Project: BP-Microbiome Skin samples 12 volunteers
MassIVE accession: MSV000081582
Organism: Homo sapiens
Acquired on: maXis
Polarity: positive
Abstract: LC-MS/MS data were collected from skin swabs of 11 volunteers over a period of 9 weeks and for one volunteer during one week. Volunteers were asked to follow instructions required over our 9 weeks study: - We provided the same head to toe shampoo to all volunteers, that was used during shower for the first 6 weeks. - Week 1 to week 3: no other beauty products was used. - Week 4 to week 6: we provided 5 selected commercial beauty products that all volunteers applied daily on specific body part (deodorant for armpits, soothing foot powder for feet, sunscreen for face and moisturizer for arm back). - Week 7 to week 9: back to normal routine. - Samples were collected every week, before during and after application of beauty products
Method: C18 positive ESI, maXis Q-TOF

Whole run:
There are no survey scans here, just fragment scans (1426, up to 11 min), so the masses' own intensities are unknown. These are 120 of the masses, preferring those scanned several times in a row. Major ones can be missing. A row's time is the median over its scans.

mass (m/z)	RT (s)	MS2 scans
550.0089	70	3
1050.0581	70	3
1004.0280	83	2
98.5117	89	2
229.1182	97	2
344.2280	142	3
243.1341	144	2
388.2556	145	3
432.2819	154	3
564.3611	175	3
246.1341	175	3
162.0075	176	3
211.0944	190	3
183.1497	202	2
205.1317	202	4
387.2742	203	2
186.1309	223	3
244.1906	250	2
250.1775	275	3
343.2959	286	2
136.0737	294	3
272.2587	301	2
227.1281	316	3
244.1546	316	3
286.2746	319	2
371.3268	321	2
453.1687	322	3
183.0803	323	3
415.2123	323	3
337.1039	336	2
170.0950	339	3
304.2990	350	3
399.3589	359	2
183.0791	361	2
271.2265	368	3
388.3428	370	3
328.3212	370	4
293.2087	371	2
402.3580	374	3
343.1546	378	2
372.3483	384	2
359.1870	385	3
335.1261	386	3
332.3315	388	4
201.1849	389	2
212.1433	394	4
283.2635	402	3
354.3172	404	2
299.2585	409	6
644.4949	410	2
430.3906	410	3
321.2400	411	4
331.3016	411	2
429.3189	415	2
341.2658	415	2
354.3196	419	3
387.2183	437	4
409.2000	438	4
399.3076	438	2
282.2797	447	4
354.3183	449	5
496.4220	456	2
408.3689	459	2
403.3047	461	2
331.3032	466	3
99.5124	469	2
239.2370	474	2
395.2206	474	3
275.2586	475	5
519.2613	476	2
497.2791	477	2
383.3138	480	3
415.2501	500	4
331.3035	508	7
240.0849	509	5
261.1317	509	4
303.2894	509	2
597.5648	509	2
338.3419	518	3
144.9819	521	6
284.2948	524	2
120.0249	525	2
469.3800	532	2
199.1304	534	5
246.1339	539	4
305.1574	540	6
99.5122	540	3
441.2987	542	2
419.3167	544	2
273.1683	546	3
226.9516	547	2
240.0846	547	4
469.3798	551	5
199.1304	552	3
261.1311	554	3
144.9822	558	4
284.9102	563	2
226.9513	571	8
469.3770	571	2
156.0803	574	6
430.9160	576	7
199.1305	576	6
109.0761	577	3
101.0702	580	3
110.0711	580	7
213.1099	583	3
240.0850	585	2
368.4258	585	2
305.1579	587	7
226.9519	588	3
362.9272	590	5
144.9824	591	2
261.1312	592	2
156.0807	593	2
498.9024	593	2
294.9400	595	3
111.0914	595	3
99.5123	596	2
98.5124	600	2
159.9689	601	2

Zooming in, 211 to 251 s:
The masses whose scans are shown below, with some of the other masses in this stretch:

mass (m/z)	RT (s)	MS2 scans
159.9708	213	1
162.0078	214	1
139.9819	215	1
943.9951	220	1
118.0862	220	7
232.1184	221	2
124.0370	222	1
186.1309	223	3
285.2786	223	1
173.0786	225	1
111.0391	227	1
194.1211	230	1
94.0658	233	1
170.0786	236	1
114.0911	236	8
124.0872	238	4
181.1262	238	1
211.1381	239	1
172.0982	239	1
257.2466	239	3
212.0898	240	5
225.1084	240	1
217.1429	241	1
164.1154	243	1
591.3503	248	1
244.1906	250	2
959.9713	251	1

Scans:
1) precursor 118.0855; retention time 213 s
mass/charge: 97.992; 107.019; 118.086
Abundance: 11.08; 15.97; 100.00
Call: Tentative composition C5H12NO2+. A better scan would help confirm this.

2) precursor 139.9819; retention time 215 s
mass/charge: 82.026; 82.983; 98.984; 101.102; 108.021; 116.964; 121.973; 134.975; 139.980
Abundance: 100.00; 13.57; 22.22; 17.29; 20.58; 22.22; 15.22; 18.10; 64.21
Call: Reads as inorganic or metal-containing ion.

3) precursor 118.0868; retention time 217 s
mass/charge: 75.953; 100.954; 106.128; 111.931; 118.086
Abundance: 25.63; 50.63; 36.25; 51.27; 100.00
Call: Tentative composition C5H12NO2+. A better scan would help confirm this. Some main peaks are unassigned, so the spectrum may be mixed.

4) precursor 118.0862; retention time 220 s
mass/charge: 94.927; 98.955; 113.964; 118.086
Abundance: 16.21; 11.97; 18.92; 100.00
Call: Tentative composition C5H12NO2+.

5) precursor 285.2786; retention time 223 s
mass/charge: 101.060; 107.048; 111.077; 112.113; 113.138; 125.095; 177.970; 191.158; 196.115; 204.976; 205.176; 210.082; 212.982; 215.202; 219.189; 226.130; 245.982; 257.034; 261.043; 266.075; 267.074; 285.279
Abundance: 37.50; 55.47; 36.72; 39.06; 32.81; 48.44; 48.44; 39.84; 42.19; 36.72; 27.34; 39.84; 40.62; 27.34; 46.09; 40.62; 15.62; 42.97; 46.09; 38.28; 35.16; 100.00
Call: Tentative composition C18H37O2+. A better scan would help confirm this. Some main peaks are unassigned, so the spectrum may be mixed.

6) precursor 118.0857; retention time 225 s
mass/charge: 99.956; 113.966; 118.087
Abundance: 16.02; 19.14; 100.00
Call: Tentative composition C5H12NO2+. A better scan would help confirm this.

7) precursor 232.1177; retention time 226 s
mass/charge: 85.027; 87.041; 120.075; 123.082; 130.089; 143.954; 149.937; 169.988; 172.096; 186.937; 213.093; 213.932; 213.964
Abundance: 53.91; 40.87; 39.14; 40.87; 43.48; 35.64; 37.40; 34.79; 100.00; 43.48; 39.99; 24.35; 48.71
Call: Tentative composition C10H18NO5+. The call may need more than this one scan. Some main peaks are unassigned, so the spectrum may be mixed.

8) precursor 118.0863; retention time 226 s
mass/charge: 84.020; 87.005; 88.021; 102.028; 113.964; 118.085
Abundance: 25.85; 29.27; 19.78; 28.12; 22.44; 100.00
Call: Tentative composition C5H12NO2+.

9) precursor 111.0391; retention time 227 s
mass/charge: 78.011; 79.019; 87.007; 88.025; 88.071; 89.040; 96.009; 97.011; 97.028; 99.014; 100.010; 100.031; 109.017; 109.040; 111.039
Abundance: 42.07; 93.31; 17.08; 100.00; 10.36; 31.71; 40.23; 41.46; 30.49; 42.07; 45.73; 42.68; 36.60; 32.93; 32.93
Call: Unassigned.

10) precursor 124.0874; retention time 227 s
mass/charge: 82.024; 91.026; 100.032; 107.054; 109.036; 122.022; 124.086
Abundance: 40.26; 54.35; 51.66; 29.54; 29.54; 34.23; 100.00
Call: Tentative composition C6H10N3+. A better scan would help confirm this. Some main peaks are unassigned, so the spectrum may be mixed.

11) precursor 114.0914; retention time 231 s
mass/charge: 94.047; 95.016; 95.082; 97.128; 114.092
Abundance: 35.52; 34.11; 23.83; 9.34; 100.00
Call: Composition C6H12NO+; not identified further.

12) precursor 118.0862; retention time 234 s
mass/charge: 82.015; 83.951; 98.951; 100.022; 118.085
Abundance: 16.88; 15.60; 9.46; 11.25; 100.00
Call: Tentative composition C5H12NO2+.

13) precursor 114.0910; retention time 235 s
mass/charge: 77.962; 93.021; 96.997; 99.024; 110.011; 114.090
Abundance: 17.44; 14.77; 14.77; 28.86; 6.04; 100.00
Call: Tentative composition C6H12NO+. A better scan would help confirm this.

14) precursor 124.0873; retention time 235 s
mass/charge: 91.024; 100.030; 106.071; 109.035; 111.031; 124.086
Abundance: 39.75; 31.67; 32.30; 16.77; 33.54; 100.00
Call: Tentative composition C6H10N3+. A better scan would help confirm this.

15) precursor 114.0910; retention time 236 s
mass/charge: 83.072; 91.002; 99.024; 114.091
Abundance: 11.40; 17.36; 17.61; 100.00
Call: Tentative composition C6H12NO+.

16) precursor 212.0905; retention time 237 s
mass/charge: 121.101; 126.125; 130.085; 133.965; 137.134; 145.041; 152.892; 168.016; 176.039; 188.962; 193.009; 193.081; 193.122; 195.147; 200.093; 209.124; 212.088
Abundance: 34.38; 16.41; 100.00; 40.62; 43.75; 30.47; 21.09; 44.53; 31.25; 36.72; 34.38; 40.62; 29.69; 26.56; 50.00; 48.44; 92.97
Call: No confident match or formula.

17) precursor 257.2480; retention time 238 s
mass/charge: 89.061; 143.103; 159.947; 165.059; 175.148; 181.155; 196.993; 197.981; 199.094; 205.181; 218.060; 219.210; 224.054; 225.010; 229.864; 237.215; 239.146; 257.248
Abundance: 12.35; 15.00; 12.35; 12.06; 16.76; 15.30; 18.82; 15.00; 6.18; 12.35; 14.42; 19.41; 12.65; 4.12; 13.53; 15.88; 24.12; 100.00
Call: Tentative composition C16H33O2+. A better scan would help confirm this.

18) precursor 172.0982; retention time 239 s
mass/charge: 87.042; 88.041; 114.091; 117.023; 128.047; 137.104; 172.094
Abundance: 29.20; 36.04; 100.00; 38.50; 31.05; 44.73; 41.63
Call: Tentative composition C8H14NO3+. A better scan would help confirm this.
Peaks:
  114.091 C6H12NO+ loss of C2H2O2
  87.042 C4H7O2+ loss of C4H7NO

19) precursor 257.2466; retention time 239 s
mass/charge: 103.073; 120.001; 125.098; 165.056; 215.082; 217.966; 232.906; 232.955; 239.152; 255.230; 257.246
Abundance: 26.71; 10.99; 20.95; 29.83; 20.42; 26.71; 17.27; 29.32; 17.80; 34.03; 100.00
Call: Tentative composition C16H33O2+. A better scan would help confirm this.

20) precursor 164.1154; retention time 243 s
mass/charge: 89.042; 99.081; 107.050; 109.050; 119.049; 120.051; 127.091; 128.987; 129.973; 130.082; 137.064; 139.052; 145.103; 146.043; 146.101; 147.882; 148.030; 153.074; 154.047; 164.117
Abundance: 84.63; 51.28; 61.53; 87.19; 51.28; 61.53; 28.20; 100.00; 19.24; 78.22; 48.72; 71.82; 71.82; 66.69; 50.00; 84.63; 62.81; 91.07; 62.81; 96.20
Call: Not annotated.

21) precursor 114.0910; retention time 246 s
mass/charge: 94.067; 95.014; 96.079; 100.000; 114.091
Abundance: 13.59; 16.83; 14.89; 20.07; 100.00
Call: Tentative composition C6H12NO+.

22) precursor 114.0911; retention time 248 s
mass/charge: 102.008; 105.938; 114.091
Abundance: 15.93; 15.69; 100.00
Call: Tentative composition C6H12NO+. A better scan would help confirm this.

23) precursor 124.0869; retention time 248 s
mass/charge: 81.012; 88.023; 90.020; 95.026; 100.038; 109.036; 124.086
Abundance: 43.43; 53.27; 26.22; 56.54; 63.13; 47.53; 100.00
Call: Tentative composition C6H10N3+. Some main peaks are unassigned, so the spectrum may be mixed.

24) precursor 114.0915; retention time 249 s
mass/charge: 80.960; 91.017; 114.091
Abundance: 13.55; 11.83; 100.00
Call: Tentative composition C6H12NO+. A better scan would help confirm this.

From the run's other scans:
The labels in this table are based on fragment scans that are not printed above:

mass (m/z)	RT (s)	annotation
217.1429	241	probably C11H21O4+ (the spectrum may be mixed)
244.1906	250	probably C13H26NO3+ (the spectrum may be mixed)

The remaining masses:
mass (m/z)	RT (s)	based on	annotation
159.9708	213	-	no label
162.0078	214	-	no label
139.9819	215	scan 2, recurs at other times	probably an inorganic or metal-containing ion (perhaps background, or a peak's tail)
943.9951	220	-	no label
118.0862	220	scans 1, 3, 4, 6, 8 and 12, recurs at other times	tentatively C5H12NO2+ (perhaps background, or a peak's tail)
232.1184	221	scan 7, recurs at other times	tentatively C10H18NO5+ (the spectrum may be mixed) (perhaps background, or a peak's tail)
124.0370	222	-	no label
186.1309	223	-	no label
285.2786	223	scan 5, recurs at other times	tentatively C18H37O2+ (the spectrum may be mixed) (perhaps background, or a peak's tail)
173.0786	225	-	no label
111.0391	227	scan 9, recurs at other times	no label (perhaps background, or a peak's tail)
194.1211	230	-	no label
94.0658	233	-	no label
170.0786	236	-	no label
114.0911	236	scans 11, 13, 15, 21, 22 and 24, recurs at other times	probably C6H12NO+ (perhaps background, or a peak's tail)
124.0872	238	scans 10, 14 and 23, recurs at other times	tentatively C6H10N3+ (the spectrum may be mixed) (perhaps background, or a peak's tail)
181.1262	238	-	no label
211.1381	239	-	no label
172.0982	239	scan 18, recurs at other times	tentatively C8H14NO3+ (perhaps background, or a peak's tail)
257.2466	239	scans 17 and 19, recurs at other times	tentatively C16H33O2+ (perhaps background, or a peak's tail)
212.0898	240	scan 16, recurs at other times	no label (perhaps background, or a peak's tail)
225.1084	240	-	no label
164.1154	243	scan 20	no label
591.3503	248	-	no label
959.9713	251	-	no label